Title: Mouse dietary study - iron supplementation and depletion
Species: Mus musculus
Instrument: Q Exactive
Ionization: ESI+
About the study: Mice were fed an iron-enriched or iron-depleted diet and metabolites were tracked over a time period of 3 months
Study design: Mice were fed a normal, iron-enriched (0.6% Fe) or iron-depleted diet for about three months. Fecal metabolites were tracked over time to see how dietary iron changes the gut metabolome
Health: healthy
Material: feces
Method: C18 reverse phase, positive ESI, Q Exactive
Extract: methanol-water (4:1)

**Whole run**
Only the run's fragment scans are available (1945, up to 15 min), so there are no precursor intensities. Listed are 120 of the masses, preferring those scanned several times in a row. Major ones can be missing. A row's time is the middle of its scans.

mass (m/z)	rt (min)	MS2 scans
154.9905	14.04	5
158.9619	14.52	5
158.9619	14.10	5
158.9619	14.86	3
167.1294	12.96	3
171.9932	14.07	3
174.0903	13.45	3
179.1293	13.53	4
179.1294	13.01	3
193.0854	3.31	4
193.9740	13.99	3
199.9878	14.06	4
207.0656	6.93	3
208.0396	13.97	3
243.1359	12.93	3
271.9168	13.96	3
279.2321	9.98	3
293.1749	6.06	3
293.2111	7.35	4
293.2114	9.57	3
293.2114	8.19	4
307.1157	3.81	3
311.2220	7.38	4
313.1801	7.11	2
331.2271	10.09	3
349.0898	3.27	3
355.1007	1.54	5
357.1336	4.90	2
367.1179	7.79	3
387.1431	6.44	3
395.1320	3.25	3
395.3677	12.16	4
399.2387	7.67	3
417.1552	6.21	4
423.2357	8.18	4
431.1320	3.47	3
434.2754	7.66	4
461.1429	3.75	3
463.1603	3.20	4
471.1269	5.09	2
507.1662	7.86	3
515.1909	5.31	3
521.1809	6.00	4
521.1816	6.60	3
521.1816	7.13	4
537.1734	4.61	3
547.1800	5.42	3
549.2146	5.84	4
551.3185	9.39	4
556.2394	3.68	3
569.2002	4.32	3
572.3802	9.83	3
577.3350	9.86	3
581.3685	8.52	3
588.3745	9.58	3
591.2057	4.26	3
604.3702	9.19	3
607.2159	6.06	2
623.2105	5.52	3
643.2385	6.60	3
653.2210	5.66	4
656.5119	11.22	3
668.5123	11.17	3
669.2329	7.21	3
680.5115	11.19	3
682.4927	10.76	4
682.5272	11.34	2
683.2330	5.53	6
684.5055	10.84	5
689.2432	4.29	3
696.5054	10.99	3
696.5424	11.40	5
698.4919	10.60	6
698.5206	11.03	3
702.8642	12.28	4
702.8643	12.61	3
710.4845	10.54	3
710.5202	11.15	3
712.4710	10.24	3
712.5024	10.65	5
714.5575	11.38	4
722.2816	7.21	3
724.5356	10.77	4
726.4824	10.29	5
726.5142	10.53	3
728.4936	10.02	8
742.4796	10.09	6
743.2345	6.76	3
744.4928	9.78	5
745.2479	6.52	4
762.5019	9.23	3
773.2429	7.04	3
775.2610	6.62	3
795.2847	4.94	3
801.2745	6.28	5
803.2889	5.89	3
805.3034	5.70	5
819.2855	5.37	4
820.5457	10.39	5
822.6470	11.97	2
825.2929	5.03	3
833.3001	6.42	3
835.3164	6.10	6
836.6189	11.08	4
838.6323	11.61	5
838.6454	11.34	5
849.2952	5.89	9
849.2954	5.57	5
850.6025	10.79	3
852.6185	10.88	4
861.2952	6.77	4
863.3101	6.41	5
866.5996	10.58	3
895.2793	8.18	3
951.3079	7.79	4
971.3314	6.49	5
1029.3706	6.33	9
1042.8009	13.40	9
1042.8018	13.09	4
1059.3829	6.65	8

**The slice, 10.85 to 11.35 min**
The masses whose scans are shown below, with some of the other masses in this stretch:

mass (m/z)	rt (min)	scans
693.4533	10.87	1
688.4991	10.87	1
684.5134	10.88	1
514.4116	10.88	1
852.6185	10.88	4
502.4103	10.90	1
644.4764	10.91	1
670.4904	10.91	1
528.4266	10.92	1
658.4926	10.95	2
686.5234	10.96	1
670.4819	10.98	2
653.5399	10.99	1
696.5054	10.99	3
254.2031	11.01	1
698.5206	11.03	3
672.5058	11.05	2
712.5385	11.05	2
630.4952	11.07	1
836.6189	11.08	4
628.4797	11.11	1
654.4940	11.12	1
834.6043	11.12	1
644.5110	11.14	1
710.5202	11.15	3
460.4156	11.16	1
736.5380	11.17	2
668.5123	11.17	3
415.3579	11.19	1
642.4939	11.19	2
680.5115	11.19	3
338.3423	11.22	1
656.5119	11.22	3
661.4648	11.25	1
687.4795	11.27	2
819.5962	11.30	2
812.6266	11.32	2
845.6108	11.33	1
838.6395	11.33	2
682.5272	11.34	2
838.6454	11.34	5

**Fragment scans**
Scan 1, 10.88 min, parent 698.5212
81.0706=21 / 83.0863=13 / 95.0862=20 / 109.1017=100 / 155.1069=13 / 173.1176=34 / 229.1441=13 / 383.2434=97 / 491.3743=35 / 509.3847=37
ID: Tentative composition C39H72NO9+.
Peak assignments:
  509.3847: C30H53O6+
  491.3743: C30H51O5+
  383.2434: C21H35O6+
  229.1441: C12H21O4+
  173.1176: C9H17O3+
  155.1069: C9H15O2+
  109.1017: C8H13+
  95.0862: C7H11+
  83.0863: C6H11+
  81.0706: C6H9+

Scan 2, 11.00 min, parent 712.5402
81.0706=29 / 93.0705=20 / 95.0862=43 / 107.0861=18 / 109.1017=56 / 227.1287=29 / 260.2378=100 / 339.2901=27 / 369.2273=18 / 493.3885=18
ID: Small ions: 109.1017 C8H13+, 107.0861 C8H11+, 95.0862 C7H11+, 93.0705 C7H9+, 81.0706 C6H9+.

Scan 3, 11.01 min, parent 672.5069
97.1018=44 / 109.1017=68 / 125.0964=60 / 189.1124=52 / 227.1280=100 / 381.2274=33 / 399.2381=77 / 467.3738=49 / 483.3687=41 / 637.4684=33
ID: Tentative composition C37H70NO9+.
Peak assignments:
  637.4684: C37H65O8+ loss of H2O + NH3
  483.3687: C28H51O6+
  467.3738: C28H51O5+
  399.2381: C21H35O7+
  227.1280: C12H19O4+
  189.1124: C9H17O4+
  125.0964: C8H13O+
  109.1017: C8H13+
  97.1018: C7H13+

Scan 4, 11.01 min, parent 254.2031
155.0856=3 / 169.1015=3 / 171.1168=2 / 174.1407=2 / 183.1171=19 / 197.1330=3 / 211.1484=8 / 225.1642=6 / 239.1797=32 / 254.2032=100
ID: No confident match or formula.

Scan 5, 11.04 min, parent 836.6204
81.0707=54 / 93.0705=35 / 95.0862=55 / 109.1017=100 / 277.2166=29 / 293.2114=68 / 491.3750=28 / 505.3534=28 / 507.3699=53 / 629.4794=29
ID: Small ions: 109.1017 C8H13+, 95.0862 C7H11+, 93.0705 C7H9+, 81.0707 C6H9+.

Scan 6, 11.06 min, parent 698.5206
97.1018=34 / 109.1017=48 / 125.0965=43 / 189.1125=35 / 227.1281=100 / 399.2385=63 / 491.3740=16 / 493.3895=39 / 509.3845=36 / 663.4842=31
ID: Tentative composition C39H72NO9+.
Peak assignments:
  663.4842: C39H67O8+ loss of H2O + NH3
  509.3845: C30H53O6+
  493.3895: C30H53O5+
  491.3740: C30H51O5+
  399.2385: C21H35O7+
  227.1281: C12H19O4+
  189.1125: C9H17O4+
  125.0965: C8H13O+
  109.1017: C8H13+
  97.1018: C7H13+

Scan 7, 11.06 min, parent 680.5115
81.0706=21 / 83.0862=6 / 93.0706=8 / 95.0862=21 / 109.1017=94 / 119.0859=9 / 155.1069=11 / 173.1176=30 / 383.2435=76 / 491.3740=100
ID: Tentative composition C39H70NO8+.
Peak assignments:
  491.3740: C30H51O5+
  383.2435: C21H35O6+
  173.1176: C9H17O3+
  155.1069: C9H15O2+
  119.0859: C9H11+
  109.1017: C8H13+
  95.0862: C7H11+
  93.0706: C7H9+
  83.0862: C6H11+
  81.0706: C6H9+

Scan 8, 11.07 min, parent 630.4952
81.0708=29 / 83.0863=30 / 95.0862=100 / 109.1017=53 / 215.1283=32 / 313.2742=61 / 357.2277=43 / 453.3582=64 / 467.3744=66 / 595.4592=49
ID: Tentative composition C35H68NO8+.
Peak assignments:
  595.4592: C35H63O7+ loss of H2O + NH3
  467.3744: C28H51O5+
  453.3582: C27H49O5+
  357.2277: C19H33O6+
  313.2742: C19H37O3+
  215.1283: C11H19O4+
  109.1017: C8H13+
  95.0862: C7H11+
  83.0863: C6H11+
  81.0708: C6H9+

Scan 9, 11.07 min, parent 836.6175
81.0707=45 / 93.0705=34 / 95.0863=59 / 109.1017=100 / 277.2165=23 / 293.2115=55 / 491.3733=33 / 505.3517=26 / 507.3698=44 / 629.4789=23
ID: Small ions: 109.1017 C8H13+, 95.0863 C7H11+, 93.0705 C7H9+, 81.0707 C6H9+.

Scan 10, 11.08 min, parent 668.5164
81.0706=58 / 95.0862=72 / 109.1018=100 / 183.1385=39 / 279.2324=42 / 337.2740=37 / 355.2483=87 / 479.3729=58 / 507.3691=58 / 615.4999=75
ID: Small ions: 109.1018 C8H13+, 95.0862 C7H11+, 81.0706 C6H9+.

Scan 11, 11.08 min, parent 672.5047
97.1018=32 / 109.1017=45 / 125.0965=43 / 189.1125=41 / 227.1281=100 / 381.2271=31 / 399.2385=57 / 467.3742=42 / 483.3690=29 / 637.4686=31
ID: Tentative composition C37H70NO9+.
Peak assignments:
  637.4686: C37H65O8+ loss of H2O + NH3
  483.3690: C28H51O6+
  467.3742: C28H51O5+
  399.2385: C21H35O7+
  227.1281: C12H19O4+
  189.1125: C9H17O4+
  125.0965: C8H13O+
  109.1017: C8H13+
  97.1018: C7H13+

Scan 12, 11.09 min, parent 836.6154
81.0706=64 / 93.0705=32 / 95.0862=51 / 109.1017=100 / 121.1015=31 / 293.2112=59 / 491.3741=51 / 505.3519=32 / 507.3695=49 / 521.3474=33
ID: Small ions: 121.1015 C9H13+, 109.1017 C8H13+, 95.0862 C7H11+, 93.0705 C7H9+, 81.0706 C6H9+.

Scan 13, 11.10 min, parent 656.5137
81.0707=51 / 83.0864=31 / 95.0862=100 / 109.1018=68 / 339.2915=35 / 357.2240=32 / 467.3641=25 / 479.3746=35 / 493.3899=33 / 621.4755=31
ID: Small ions: 109.1018 C8H13+, 95.0862 C7H11+.

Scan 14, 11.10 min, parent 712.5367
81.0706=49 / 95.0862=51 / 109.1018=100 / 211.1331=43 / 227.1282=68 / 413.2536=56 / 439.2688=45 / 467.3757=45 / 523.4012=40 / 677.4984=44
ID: Tentative composition C40H74NO9+.
Peak assignments:
  523.4012: C31H55O6+
  467.3757: C28H51O5+
  413.2536: C22H37O7+
  227.1282: C12H19O4+
  211.1331: C12H19O3+
  109.1018: C8H13+
  95.0862: C7H11+
  81.0706: C6H9+

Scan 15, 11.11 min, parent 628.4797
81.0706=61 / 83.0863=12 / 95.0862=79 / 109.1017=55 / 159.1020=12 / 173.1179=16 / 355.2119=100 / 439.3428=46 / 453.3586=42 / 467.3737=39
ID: Tentative composition C35H66NO8+.
Peak assignments:
  467.3737: C28H51O5+
  453.3586: C27H49O5+
  439.3428: C26H47O5+
  355.2119: C19H31O6+
  173.1179: C9H17O3+
  159.1020: C8H15O3+
  109.1017: C8H13+
  95.0862: C7H11+
  83.0863: C6H11+
  81.0706: C6H9+

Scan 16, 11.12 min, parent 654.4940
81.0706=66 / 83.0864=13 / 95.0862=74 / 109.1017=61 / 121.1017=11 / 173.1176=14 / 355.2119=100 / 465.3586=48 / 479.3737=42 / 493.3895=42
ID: Tentative composition C37H68NO8+.
Peak assignments:
  493.3895: C30H53O5+
  479.3737: C29H51O5+
  465.3586: C28H49O5+
  355.2119: C19H31O6+
  173.1176: C9H17O3+
  121.1017: C9H13+
  109.1017: C8H13+
  95.0862: C7H11+
  83.0864: C6H11+
  81.0706: C6H9+

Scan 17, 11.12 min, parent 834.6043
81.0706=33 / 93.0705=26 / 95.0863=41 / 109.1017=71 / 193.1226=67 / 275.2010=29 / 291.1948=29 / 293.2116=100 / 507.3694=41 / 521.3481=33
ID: Small ions: 109.1017 C8H13+, 95.0863 C7H11+, 93.0705 C7H9+, 81.0706 C6H9+.

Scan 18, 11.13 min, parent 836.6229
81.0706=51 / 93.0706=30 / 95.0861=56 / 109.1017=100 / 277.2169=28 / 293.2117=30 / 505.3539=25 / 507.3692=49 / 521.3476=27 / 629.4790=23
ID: Small ions: 109.1017 C8H13+, 95.0861 C7H11+, 93.0706 C7H9+, 81.0706 C6H9+.

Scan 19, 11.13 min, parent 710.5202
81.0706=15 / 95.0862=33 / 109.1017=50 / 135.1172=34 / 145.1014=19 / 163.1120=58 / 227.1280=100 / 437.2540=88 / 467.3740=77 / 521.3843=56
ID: Tentative composition C40H72NO9+.
Peak assignments:
  521.3843: C31H53O6+
  467.3740: C28H51O5+
  437.2540: C24H37O7+
  227.1280: C12H19O4+
  163.1120: C11H15O+
  145.1014: C11H13+
  135.1172: C10H15+
  109.1017: C8H13+
  95.0862: C7H11+
  81.0706: C6H9+

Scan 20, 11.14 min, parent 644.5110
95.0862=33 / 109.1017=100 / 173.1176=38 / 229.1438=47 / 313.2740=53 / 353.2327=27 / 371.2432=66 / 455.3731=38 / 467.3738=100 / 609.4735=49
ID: Tentative composition C36H70NO8+.
Peak assignments:
  609.4735: C36H65O7+ loss of H2O + NH3
  467.3738: C28H51O5+
  371.2432: C20H35O6+
  353.2327: C20H33O5+
  313.2740: C19H37O3+
  229.1438: C12H21O4+
  173.1176: C9H17O3+
  109.1017: C8H13+
  95.0862: C7H11+

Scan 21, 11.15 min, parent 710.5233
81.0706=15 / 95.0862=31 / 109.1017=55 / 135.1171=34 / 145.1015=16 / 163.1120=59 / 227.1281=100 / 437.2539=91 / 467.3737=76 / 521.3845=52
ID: Tentative composition C40H72NO9+.
Peak assignments:
  521.3845: C31H53O6+
  467.3737: C28H51O5+
  437.2539: C24H37O7+
  227.1281: C12H19O4+
  163.1120: C11H15O+
  145.1015: C11H13+
  135.1171: C10H15+
  109.1017: C8H13+
  95.0862: C7H11+
  81.0706: C6H9+

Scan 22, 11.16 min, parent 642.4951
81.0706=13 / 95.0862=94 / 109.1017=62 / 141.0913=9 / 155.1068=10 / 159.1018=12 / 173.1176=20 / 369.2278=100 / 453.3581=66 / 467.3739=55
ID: Likely formula C36H64O8 ([M+NH4]+, ion C36H68NO8+). Likely class: Glycerolipids.
Peak assignments:
  467.3739: C28H51O5+
  453.3581: C27H49O5+
  369.2278: C20H33O6+
  173.1176: C9H17O3+
  159.1018: C8H15O3+
  155.1068: C9H15O2+
  141.0913: C8H13O2+
  109.1017: C8H13+
  95.0862: C7H11+
  81.0706: C6H9+

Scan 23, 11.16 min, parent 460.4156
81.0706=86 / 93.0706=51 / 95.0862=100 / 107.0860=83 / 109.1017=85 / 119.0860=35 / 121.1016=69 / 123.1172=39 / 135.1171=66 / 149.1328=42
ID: Likely formula C30H50O2 ([M+NH4]+, ion C30H54NO2+). Likely class: Prenol lipids.
Peak assignments:
  149.1328: C11H17+
  135.1171: C10H15+
  123.1172: C9H15+
  121.1016: C9H13+
  119.0860: C9H11+
  109.1017: C8H13+
  107.0860: C8H11+
  95.0862: C7H11+
  93.0706: C7H9+
  81.0706: C6H9+
Ranked candidates for C30H50O2 [M+NH4]+:
  diepoxysqualene, CC(=CCCC=C(C)CCC=C(C)CCC1OC1(C)C)CCC=C(C)CCC1OC1(C)C (0.20)
  CC(=CCCC=C(C)CCC1OC1(C)C)CCC=C(C)CCC=C(C)CCC1OC1(C)C (0.03)
  none of these (0.77)

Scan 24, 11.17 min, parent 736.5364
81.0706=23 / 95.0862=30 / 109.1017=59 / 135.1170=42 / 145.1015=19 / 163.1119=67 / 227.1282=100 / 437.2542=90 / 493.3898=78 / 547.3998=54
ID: Tentative composition C40H75NNaO9+. Another ion of the same compound would help confirm this.
Peak assignments:
  547.3998: C31H56NaO6+
  493.3898: C30H53O5+
  227.1282: C12H19O4+
  163.1119: C11H15O+
  145.1015: C11H13+
  135.1170: C10H15+
  109.1017: C8H13+
  95.0862: C7H11+
  81.0706: C6H9+

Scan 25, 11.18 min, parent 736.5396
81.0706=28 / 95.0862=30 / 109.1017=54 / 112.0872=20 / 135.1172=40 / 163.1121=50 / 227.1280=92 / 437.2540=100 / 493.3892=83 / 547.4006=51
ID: Small ions: 163.1121 C11H15O+, 135.1172 C10H15+, 112.0872 C5H10N3+, 109.1017 C8H13+, 95.0862 C7H11+, 81.0706 C6H9+.

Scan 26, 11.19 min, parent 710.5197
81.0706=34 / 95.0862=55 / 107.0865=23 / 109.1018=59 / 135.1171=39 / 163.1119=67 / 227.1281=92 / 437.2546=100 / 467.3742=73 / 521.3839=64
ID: Tentative composition C40H72NO9+.
Peak assignments:
  521.3839: C31H53O6+
  467.3742: C28H51O5+
  437.2546: C24H37O7+
  227.1281: C12H19O4+
  163.1119: C11H15O+
  135.1171: C10H15+
  109.1018: C8H13+
  107.0865: C8H11+
  95.0862: C7H11+
  81.0706: C6H9+

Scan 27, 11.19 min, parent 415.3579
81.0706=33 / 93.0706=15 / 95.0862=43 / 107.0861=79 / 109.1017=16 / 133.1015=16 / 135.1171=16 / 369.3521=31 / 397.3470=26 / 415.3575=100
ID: The ion is C28H47O2+.
Peak assignments:
  415.3575: C28H47O2+ (precursor)
  397.3470: C28H45O+ loss of H2O
  369.3521: C27H45+ loss of CH2O2
  135.1171: C10H15+
  133.1015: C10H13+
  109.1017: C8H13+
  107.0861: C8H11+
  95.0862: C7H11+
  93.0706: C7H9+
  81.0706: C6H9+

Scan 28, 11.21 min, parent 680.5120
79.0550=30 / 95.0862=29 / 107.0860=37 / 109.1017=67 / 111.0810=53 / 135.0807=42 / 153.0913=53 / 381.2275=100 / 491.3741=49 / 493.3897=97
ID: Tentative composition C39H70NO8+.
Peak assignments:
  493.3897: C30H53O5+
  491.3741: C30H51O5+
  381.2275: C21H33O6+
  153.0913: C9H13O2+
  135.0807: C9H11O+
  111.0810: C7H11O+
  109.1017: C8H13+
  107.0860: C8H11+
  95.0862: C7H11+
  79.0550: C6H7+

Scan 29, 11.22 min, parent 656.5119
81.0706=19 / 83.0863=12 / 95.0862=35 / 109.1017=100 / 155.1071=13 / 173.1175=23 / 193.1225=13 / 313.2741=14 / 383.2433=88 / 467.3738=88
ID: Tentative composition C37H70NO8+.
Peak assignments:
  467.3738: C28H51O5+
  383.2433: C21H35O6+
  313.2741: C19H37O3+
  193.1225: C12H17O2+
  173.1175: C9H17O3+
  155.1071: C9H15O2+
  109.1017: C8H13+
  95.0862: C7H11+
  83.0863: C6H11+
  81.0706: C6H9+

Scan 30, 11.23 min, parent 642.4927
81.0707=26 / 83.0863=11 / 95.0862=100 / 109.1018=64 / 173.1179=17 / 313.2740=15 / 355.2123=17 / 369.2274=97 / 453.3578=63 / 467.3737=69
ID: Tentative composition C36H68NO8+.
Peak assignments:
  467.3737: C28H51O5+
  453.3578: C27H49O5+
  369.2274: C20H33O6+
  355.2123: C19H31O6+
  313.2740: C19H37O3+
  173.1179: C9H17O3+
  109.1018: C8H13+
  95.0862: C7H11+
  83.0863: C6H11+
  81.0707: C6H9+

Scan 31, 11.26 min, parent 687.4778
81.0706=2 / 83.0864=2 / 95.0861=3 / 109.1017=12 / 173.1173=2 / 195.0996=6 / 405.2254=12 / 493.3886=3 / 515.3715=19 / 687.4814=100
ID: Tentative composition C39H68NaO8+.
Peak assignments:
  687.4814: C39H68NaO8+ (precursor)
  515.3715: C30H52NaO5+
  493.3886: C28H54NaO5+
  405.2254: C21H34NaO6+
  195.0996: C9H16NaO3+
  173.1173: C9H17O3+
  109.1017: C8H13+
  95.0861: C7H11+
  83.0864: C6H11+
  81.0706: C6H9+

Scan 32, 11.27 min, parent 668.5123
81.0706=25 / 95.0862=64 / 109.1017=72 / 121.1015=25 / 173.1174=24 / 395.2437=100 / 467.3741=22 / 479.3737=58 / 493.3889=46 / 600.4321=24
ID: Tentative composition C38H70NO8+.
Peak assignments:
  493.3889: C30H53O5+
  479.3737: C29H51O5+
  467.3741: C28H51O5+
  395.2437: C22H35O6+
  173.1174: C9H17O3+
  121.1015: C9H13+
  109.1017: C8H13+
  95.0862: C7H11+
  81.0706: C6H9+

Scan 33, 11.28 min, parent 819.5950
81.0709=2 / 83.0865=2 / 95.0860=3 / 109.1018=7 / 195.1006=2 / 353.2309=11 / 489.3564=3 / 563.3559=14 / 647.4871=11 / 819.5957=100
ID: Small ions: 109.1018 C8H13+, 95.0860 C7H11+.

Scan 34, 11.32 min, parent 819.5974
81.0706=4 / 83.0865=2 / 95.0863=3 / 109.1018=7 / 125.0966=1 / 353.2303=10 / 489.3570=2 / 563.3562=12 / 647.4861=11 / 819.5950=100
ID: Small ions: 125.0966 C8H13O+, 109.1018 C8H13+, 95.0863 C7H11+, 81.0706 C6H9+.

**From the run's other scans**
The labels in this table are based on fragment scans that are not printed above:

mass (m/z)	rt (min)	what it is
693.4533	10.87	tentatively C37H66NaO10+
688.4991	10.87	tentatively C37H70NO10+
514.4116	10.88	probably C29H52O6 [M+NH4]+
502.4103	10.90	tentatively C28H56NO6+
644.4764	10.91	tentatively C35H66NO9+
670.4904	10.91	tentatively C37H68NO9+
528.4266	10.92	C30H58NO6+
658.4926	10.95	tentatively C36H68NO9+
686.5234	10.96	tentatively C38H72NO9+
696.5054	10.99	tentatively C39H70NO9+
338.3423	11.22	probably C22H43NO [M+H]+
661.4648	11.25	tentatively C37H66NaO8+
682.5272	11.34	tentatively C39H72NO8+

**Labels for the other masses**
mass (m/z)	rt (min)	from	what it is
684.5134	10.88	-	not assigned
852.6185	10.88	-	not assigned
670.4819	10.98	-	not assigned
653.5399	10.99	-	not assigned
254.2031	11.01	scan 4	not assigned
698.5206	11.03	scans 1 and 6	tentatively C39H72NO9+
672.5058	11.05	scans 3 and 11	tentatively C37H70NO9+
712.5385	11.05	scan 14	tentatively C40H74NO9+
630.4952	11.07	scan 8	tentatively C35H68NO8+
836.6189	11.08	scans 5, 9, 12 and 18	not assigned
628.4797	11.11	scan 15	tentatively C35H66NO8+
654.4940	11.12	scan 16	tentatively C37H68NO8+
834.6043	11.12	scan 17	not assigned
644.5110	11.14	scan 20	tentatively C36H70NO8+
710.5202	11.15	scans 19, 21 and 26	tentatively C40H72NO9+
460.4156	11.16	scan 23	probably C30H50O2 [M+NH4]+
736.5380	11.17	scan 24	tentatively C40H75NNaO9+
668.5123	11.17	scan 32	tentatively C38H70NO8+
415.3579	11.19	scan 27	C28H47O2+
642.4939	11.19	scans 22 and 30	probably C36H64O8 [M+NH4]+
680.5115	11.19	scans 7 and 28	tentatively C39H70NO8+
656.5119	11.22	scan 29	tentatively C37H70NO8+
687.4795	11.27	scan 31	tentatively C39H68NaO8+
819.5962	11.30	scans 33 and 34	not assigned
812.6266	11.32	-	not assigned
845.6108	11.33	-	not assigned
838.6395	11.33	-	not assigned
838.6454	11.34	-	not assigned